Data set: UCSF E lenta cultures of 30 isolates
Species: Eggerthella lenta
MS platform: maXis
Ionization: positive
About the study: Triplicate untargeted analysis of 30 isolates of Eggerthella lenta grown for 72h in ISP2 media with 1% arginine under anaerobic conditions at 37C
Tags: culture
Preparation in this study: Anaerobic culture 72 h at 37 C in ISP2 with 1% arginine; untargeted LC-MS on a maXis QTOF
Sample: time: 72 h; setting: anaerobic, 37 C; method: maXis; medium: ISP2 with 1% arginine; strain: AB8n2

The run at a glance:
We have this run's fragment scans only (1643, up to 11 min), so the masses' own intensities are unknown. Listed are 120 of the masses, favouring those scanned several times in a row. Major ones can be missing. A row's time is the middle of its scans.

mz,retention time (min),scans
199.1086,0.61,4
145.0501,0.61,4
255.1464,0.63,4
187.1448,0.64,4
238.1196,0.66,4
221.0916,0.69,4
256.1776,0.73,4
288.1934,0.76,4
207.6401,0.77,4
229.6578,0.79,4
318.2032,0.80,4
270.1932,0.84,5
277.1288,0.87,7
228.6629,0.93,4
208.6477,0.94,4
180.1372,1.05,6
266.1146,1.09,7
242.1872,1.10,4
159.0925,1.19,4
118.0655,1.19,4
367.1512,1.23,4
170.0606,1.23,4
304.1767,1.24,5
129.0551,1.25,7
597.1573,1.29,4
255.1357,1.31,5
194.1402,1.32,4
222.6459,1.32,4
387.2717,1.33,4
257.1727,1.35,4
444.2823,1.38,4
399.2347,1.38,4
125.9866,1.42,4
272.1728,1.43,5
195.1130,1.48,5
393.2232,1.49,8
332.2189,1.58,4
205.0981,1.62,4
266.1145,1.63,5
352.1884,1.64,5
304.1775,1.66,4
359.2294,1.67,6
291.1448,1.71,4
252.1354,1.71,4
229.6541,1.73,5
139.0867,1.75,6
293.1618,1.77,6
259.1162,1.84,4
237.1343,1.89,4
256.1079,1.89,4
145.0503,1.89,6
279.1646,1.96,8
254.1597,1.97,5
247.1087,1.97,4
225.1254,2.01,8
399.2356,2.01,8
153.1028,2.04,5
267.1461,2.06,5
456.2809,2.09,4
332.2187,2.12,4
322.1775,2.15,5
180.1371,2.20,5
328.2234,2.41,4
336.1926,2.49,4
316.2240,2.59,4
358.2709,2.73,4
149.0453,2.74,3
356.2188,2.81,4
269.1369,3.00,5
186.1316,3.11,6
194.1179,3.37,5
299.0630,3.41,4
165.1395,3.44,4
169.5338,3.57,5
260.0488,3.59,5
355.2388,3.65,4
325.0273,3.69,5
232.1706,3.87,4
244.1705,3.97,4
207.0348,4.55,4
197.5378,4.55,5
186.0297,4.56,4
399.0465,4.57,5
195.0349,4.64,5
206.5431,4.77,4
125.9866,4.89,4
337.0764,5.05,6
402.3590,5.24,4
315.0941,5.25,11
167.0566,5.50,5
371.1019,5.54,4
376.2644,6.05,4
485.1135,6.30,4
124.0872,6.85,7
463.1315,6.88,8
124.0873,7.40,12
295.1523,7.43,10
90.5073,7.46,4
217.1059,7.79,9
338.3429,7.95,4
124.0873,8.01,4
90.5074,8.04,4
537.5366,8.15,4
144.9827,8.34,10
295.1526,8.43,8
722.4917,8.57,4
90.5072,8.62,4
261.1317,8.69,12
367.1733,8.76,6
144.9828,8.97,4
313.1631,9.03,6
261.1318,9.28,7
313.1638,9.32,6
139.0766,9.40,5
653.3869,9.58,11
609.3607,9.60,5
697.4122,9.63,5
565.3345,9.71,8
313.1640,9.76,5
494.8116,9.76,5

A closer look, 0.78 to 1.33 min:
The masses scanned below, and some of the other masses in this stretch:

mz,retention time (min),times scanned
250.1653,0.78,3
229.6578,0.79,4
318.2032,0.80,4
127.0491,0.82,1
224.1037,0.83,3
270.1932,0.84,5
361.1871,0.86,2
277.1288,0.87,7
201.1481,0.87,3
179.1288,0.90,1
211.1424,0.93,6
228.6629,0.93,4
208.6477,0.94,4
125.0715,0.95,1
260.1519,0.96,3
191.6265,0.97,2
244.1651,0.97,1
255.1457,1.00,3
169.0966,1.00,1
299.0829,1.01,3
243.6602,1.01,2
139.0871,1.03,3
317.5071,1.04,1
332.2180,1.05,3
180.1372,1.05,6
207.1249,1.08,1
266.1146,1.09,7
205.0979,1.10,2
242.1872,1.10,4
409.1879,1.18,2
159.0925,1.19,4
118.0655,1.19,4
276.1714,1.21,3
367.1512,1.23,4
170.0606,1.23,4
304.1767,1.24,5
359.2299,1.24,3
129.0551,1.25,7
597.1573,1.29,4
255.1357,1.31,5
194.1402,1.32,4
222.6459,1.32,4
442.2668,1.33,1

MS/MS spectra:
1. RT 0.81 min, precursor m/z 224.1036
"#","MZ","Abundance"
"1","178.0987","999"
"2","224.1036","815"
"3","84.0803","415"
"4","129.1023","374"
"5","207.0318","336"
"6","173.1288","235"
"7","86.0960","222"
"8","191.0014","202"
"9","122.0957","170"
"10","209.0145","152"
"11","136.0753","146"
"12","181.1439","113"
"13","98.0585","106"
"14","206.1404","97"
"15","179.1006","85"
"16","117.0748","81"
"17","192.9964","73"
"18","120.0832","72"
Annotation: Ion C10H14N3O3+, likely [M+H]+ of C10H13N3O3; structure open.

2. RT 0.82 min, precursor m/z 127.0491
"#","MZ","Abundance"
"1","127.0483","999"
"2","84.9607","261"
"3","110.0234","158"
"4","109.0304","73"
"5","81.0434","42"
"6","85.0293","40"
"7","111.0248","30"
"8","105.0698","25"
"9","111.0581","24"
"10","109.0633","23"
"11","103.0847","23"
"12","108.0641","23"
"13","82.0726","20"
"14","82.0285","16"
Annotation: Losses from the precursor: NH3 to 110.0234, CH2O2 to 81.0434. Small ions: 110.0234 C5H4NO2+, 85.0293 C4H5O2+, 82.0285 C4H4NO+.

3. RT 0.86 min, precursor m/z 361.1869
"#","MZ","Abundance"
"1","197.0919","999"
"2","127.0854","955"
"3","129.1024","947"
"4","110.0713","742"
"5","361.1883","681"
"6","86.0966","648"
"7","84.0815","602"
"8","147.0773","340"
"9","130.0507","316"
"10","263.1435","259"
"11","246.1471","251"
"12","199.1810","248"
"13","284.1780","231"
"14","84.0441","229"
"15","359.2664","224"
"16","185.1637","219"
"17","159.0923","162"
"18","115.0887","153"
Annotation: Small ions: 130.0507 C5H8NO3+, 110.0713 C5H8N3+, 86.0966 C5H12N+, 84.0815 C5H10N+, 84.0441 C4H6NO+. Possible markers: 110.0713 (histidine immonium), 86.0966 (leucine or isoleucine immonium), 84.0815 (lysine or pipecolate immonium).

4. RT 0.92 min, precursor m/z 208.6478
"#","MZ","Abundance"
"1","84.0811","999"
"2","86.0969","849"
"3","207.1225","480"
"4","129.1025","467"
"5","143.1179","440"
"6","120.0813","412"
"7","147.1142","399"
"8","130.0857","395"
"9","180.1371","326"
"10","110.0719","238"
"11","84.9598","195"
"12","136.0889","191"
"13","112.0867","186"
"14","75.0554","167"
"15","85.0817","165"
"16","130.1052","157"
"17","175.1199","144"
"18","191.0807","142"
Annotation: Not annotated.

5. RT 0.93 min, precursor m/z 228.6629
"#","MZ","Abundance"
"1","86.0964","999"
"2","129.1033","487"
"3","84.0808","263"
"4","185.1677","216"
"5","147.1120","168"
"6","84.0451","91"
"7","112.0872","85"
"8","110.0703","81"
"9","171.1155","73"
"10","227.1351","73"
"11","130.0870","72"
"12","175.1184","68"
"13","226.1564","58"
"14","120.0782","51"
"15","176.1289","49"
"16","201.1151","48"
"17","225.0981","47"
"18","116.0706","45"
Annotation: No confident match or formula.

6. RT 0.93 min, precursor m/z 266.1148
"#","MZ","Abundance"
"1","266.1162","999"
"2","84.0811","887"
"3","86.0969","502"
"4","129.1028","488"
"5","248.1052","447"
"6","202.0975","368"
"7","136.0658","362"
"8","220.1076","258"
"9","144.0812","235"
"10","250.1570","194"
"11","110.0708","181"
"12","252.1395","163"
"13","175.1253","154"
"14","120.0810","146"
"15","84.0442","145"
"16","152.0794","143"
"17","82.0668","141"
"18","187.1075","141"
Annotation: Losses from the precursor: H2O to 248.1052, CH2O2 + H2O to 202.0975. Ranked ion formulas (unconfirmed): C12H16N3O4+, score 0.58. If right, neutral C12H15N3O4, [M+H]+. Under C12H16N3O4+: peaks explained: 220.1076 C11H14N3O2+, 202.0975 C11H12N3O+, 144.0812 C10H10N+, 129.1028 C6H13N2O+, 120.0810 C8H10N+, 110.0708 C5H8N3+, 86.0969 C5H12N+, 84.0811 C5H10N+, 84.0442 C4H6NO+.

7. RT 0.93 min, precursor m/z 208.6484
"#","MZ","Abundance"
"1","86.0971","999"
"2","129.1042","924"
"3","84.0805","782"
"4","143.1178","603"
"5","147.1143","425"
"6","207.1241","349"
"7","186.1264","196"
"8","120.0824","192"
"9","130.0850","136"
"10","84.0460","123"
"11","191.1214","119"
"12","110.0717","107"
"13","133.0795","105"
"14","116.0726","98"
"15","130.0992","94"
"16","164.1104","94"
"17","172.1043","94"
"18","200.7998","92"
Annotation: No annotation.

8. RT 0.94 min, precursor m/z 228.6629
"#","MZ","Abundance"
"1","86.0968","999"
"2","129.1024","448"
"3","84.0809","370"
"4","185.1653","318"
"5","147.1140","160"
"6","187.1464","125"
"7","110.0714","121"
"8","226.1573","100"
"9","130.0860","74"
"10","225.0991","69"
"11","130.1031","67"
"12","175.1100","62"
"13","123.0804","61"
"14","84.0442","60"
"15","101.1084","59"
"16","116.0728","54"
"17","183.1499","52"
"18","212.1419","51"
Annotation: Unknown.

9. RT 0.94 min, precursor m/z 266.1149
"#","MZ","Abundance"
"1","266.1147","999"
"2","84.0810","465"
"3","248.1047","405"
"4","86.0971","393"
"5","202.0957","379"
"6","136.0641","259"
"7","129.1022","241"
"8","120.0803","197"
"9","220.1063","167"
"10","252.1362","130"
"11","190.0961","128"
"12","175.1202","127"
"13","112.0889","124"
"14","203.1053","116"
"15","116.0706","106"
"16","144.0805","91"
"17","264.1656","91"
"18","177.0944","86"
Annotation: Ion formula probably C12H16N3O4+.
Fragment ions:
- m/z 84.0810 C5H10N+ loss of C7H6N2O4
- m/z 86.0971 C5H12N+ loss of C7H4N2O4
- m/z 116.0706 C5H10NO2+ loss of C7H6N2O2
- m/z 120.0803 C8H10N+ loss of C4H6N2O4
- m/z 129.1022 C6H13N2O+ loss of C6H3NO3
- m/z 136.0641 C7H8N2O+•
- m/z 144.0805 C10H10N+ loss of C2H6N2O4
- m/z 203.1053 C11H13N3O+•
- m/z 248.1047 C12H14N3O3+ loss of H2O
- m/z 266.1147 C12H16N3O4+ (precursor)
Chance of each structure for C12H15N3O4 [M+H]+:
- O=C(O)C(Cc1cnc[nH]1)NCc1ccc(CO)o1: 0.19
- not listed: 0.81

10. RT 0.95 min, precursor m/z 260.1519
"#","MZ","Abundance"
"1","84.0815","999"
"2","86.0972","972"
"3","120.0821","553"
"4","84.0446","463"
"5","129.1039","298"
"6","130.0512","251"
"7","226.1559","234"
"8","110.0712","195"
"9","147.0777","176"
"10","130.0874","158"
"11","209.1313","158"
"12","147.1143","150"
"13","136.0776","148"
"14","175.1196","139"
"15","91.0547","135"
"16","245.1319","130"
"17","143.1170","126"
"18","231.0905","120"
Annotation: Ion formula probably C13H18N5O+. This spectrum alone may not be enough to confirm it.
Fragment ions:
- m/z 84.0446 C4H6NO+ loss of C9H12N4
- m/z 84.0815 C5H10N+ loss of C8H8N4O
- m/z 86.0972 C5H12N+ loss of C8H6N4O
- m/z 91.0547 C7H7+ loss of C6H11N5O
- m/z 110.0712 C5H8N3+ loss of C8H10N2O
Chance of each structure for C13H17N5O [M+H]+:
- 1,N6-Hydroxy-epoxyoctenal-adenine, CCCCCC(O)c1cnc2c3[nH]cnc3ncn12: 0.31
- not listed: 0.69

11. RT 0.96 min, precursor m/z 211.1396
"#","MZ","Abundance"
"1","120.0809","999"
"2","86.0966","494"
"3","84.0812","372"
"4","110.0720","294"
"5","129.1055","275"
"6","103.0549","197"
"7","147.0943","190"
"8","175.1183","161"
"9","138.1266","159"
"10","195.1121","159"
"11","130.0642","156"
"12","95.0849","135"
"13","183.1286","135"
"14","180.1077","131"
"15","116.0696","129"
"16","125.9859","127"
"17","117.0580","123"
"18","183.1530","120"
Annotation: Losses from the precursor: 2 H2O to 175.1183.

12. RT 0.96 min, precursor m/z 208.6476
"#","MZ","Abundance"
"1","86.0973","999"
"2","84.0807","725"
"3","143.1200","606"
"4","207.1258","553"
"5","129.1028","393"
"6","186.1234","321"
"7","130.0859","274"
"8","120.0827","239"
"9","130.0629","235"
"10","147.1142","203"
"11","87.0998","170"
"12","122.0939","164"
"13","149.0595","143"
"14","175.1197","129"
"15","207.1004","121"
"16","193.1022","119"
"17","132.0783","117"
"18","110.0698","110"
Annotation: No annotation.

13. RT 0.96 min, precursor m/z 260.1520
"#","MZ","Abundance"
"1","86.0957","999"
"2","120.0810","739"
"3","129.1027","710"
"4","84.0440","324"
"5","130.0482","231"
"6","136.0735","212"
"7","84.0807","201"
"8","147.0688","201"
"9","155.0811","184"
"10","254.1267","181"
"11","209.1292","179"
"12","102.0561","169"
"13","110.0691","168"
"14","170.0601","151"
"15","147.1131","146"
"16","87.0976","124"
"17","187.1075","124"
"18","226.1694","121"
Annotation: Small ions: 129.1027 C6H13N2O+, 102.0561 C4H8NO2+, 86.0957 C5H12N+, 84.0807 C5H10N+, 84.0440 C4H6NO+. Possible markers: 86.0957 (leucine or isoleucine immonium), 84.0807 (lysine or pipecolate immonium), 84.0440 (glutamate or glutamine fragment). Ranked ion formulas (unconfirmed): C13H18N5O+, score 0.08.

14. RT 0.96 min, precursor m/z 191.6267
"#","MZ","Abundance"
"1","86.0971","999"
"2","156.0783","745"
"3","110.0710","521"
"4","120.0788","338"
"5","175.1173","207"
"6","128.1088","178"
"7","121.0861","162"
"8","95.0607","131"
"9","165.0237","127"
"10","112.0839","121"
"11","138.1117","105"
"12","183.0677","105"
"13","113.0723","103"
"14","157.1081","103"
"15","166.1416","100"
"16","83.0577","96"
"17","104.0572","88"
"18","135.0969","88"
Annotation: Unknown.

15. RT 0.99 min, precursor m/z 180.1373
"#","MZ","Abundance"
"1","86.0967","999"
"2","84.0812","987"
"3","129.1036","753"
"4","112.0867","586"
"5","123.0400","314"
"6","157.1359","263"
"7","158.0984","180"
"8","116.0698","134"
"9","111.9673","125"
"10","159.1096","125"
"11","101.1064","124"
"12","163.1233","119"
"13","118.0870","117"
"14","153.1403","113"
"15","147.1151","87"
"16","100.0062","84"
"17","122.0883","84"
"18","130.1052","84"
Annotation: Small ions: 112.0867 C5H10N3+, 86.0967 C5H12N+, 84.0812 C5H10N+. Possible markers: 86.0967 (leucine or isoleucine immonium), 84.0812 (lysine or pipecolate immonium).

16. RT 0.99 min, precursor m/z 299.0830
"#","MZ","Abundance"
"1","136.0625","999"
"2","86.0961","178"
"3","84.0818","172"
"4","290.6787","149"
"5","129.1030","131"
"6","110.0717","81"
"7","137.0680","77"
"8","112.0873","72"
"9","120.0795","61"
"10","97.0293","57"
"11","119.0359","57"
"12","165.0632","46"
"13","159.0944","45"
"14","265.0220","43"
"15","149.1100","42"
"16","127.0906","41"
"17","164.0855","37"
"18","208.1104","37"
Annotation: Ion formula probably C11H15N4O4S+. This spectrum alone may not be enough to confirm it.
Fragment ions:
- m/z 84.0818 C5H10N+
- m/z 86.0961 C5H12N+
- m/z 97.0293 C5H5O2+
- m/z 110.0717 C5H8N3+ loss of C6H7NO4S
- m/z 112.0873 C5H10N3+ loss of C6H5NO4S
- m/z 119.0359 C5H3N4+ loss of C6H12O4S
- m/z 136.0625 C7H8N2O+•
Chance of each structure for C11H14N4O4S [M+H]+:
- 5'-Methylthioinosine, CSCC1OC(n2cnc3c(=O)[nH]cnc32)C(O)C1O: 0.31
- CSC1OC(Cn2cnc3c(=O)[nH]cnc32)C(O)C1O: 0.03
- not listed: 0.66

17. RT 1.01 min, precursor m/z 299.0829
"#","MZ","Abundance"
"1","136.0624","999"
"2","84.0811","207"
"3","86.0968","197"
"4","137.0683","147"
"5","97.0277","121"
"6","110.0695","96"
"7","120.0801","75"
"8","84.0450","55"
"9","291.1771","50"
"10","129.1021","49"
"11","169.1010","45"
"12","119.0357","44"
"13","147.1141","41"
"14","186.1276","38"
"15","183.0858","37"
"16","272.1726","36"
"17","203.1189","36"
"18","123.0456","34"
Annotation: Ion formula probably C11H15N4O4S+. This spectrum alone may not be enough to confirm it.
Fragment ions:
- m/z 84.0450 C4H6NO+
- m/z 84.0811 C5H10N+
- m/z 86.0968 C5H12N+
- m/z 97.0277 C5H5O2+
- m/z 119.0357 C5H3N4+ loss of C6H12O4S
- m/z 120.0801 C8H10N+ loss of C3H5N3O4S
- m/z 136.0624 C7H8N2O+•
Chance of each structure for C11H14N4O4S [M+H]+:
- 5'-Methylthioinosine, CSCC1OC(n2cnc3c(=O)[nH]cnc32)C(O)C1O: 0.42
- CSC1OC(Cn2cnc3c(=O)[nH]cnc32)C(O)C1O: 0.04
- not listed: 0.54

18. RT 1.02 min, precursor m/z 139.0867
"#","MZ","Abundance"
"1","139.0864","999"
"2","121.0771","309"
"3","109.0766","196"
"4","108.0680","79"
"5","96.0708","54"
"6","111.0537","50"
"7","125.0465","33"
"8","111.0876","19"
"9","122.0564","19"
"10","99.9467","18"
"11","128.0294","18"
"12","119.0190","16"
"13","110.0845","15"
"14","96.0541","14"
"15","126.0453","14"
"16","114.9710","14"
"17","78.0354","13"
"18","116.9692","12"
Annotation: Ion C7H11N2O+, likely [M+H]+ of C7H10N2O; structure open. This scan alone may not settle the call.
Fragment ions:
- m/z 108.0680 C6H8N2+•
- m/z 109.0766 C6H9N2+ loss of CH2O
- m/z 121.0771 C7H9N2+ loss of H2O
- m/z 139.0864 C7H11N2O+ (precursor)
Chance of each structure for C7H10N2O [M+H]+:
- 2-(3-methylpyrazin-2-yl)ethanol, Cc1nccnc1CCO: 0.14
- not listed: 0.86

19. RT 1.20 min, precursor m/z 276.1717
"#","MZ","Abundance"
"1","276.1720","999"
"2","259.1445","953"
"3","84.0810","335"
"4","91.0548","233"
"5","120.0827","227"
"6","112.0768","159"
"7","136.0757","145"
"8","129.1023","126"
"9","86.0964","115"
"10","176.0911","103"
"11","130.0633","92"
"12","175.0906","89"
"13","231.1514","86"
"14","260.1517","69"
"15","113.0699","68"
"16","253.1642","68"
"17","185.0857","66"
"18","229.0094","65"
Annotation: The ion is C15H22N3O2+.
Fragment ions:
- m/z 84.0810 C5H10N+ loss of C10H12N2O2
- m/z 86.0964 C5H12N+ loss of C10H10N2O2
- m/z 91.0548 C7H7+ loss of C8H15N3O2
- m/z 112.0768 C6H10NO+ loss of C9H12N2O
- m/z 129.1023 C6H13N2O+ loss of C9H9NO
- m/z 136.0757 C8H10NO+ loss of C7H12N2O
- m/z 259.1445 C15H19N2O2+ loss of NH3
- m/z 276.1720 C15H22N3O2+ (precursor)
Chance of each structure for C15H21N3O2 [M+H]+:
- 3-(4-aminobutyl)-6-benzylpiperazine-2,5-dione, NCCCCC1NC(=O)C(Cc2ccccc2)NC1=O: 0.41
- not listed: 0.59

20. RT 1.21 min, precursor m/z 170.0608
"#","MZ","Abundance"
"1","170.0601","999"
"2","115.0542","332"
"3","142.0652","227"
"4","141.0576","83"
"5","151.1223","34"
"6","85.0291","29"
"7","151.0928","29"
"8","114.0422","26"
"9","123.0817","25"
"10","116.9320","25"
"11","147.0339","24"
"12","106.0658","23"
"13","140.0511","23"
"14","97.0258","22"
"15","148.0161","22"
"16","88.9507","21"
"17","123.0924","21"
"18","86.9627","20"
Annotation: Ion C11H8NO+, likely [M+H]+ of C11H7NO; structure open.
Fragment ions:
- m/z 115.0542 C9H7+ loss of C2HNO
- m/z 141.0576 C10H7N+•
- m/z 142.0652 C10H8N+ loss of CO
- m/z 170.0601 C11H8NO+ (precursor)
Chance of each structure:
- 3-amino-2-naphthoic acid, Nc1cc2ccccc2cc1C(=O)O as [M+H-H2O]+: 0.07
- furoquinoline, c1cnc2c(c1)ccc1occc12 as [M+H]+: 0.05
- c1cnc2cc3coccc-3c2c1 as [M+H]+: 0.03
- not listed: 0.85

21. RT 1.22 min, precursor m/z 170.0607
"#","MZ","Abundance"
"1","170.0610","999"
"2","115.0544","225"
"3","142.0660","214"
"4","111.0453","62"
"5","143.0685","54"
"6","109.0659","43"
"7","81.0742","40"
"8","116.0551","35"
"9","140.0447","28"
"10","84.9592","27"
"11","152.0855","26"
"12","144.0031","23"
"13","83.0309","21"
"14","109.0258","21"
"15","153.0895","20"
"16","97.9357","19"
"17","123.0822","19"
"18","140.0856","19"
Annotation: Ion C11H8NO+, likely [M+H]+ of C11H7NO; structure open.
Fragment ions:
- m/z 115.0544 C9H7+ loss of C2HNO
- m/z 142.0660 C10H8N+ loss of CO
- m/z 170.0610 C11H8NO+ (precursor)

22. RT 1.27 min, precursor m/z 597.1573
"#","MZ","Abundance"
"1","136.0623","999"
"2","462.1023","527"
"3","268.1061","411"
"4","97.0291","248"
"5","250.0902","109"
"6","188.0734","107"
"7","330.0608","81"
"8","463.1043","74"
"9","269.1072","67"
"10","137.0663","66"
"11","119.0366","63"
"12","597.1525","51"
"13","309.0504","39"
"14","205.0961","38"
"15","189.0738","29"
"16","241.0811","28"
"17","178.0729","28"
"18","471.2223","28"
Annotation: Ion C20H26N10O10P+, likely [M+H]+ of C20H25N10O10P; structure open. Likely class: Purine nucleotides.
Fragment ions:
- m/z 97.0291 C5H5O2+
- m/z 136.0623 C5H6N5+
- m/z 597.1525 C20H26N10O10P+ (precursor)
Chance of each structure for C20H25N10O10P [M+H]+:
- Nc1ncnc2c1ncn2C1OC(COP(=O)(O)OC2C(CO)OC(n3cnc4c(N)ncnc43)C2O)C(O)C1O: 0.46
- Nc1ncnc2c1ncn2C1OC(COP(=O)(O)OC2C(O)C(CO)OC2n2cnc3c(N)ncnc32)C(O)C1O: 0.18
- Nc1ncnc2c1ncn2C1OC(COP(=O)(O)OCC2OC(n3cnc4c(N)ncnc43)C(O)C2O)C(O)C1O: 0.03
- Nc1ncnc2c1ncn2C1OC(CO)C(OP(=O)(O)OC2C(CO)OC(n3cnc4c(N)ncnc43)C2O)C1O: 0.03
- not listed: 0.30

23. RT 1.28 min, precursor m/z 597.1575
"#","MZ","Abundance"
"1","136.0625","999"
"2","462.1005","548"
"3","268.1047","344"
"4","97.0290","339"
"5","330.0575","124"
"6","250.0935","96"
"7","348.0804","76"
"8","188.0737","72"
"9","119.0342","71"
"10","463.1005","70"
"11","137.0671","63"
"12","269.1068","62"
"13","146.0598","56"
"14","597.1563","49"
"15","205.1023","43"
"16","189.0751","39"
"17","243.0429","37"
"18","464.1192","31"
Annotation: Ion C20H26N10O10P+, likely [M+H]+ of C20H25N10O10P; structure open.
Fragment ions:
- m/z 97.0290 C5H5O2+
- m/z 119.0342 C4H7O4+
- m/z 136.0625 C5H6N5+
- m/z 597.1563 C20H26N10O10P+ (precursor)
Chance of each structure for C20H25N10O10P [M+H]+:
- Nc1ncnc2c1ncn2C1OC(COP(=O)(O)OC2C(CO)OC(n3cnc4c(N)ncnc43)C2O)C(O)C1O: 0.46
- Nc1ncnc2c1ncn2C1OC(COP(=O)(O)OC2C(O)C(CO)OC2n2cnc3c(N)ncnc32)C(O)C1O: 0.18
- Nc1ncnc2c1ncn2C1OC(COP(=O)(O)OCC2OC(n3cnc4c(N)ncnc43)C(O)C2O)C(O)C1O: 0.03
- Nc1ncnc2c1ncn2C1OC(CO)C(OP(=O)(O)OC2C(CO)OC(n3cnc4c(N)ncnc43)C2O)C1O: 0.03
- not listed: 0.30

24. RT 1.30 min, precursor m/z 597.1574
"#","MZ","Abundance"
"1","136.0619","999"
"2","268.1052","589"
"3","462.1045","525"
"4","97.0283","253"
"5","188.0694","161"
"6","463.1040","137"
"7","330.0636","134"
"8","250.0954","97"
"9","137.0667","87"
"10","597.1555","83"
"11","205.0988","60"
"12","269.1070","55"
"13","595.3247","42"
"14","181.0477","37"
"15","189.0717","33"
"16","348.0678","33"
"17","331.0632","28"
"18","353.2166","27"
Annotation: Ion C20H26N10O10P+, likely [M+H]+ of C20H25N10O10P; structure open. Likely class: Purine nucleotides.
Fragment ions:
- m/z 97.0283 C5H5O2+
- m/z 136.0619 C5H6N5+
- m/z 597.1555 C20H26N10O10P+ (precursor)
Chance of each structure for C20H25N10O10P [M+H]+:
- Nc1ncnc2c1ncn2C1OC(COP(=O)(O)OC2C(CO)OC(n3cnc4c(N)ncnc43)C2O)C(O)C1O: 0.46
- Nc1ncnc2c1ncn2C1OC(COP(=O)(O)OC2C(O)C(CO)OC2n2cnc3c(N)ncnc32)C(O)C1O: 0.18
- Nc1ncnc2c1ncn2C1OC(COP(=O)(O)OCC2OC(n3cnc4c(N)ncnc43)C(O)C2O)C(O)C1O: 0.03
- Nc1ncnc2c1ncn2C1OC(CO)C(OP(=O)(O)OC2C(CO)OC(n3cnc4c(N)ncnc43)C2O)C1O: 0.03
- not listed: 0.30

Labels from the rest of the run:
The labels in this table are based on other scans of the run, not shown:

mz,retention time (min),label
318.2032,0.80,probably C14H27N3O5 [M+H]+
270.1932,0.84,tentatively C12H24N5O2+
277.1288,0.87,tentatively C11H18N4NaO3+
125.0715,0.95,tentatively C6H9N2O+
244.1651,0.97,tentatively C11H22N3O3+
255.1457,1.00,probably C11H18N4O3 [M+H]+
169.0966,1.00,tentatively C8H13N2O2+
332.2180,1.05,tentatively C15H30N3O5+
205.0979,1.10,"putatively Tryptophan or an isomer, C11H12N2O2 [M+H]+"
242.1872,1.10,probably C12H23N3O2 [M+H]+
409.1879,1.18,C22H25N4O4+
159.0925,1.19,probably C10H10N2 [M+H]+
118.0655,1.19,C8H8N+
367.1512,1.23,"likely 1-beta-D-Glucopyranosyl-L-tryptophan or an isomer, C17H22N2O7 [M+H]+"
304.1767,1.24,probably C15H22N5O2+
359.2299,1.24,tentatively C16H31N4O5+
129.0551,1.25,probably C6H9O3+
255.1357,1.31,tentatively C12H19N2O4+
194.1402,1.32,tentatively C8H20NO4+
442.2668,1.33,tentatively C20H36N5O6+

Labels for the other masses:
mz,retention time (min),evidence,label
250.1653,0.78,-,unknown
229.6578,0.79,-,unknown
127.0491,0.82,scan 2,unknown
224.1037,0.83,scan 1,probably C10H13N3O3 [M+H]+
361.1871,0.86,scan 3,unknown
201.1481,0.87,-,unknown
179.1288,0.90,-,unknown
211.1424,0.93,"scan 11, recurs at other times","unknown (perhaps background, or a peak's tail)"
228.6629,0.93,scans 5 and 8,unknown
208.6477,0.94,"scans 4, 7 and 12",unknown
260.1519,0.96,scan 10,tentatively C13H18N5O+
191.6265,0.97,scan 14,unknown
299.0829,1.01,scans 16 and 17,tentatively C11H15N4O4S+
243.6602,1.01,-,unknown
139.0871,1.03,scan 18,probably C7H10N2O [M+H]+
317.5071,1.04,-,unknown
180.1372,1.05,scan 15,unknown
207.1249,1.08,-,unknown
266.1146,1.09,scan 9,tentatively C12H16N3O4+
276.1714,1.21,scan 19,C15H22N3O2+
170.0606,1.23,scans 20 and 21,probably C11H7NO [M+H]+
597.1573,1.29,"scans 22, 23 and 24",probably C20H25N10O10P [M+H]+
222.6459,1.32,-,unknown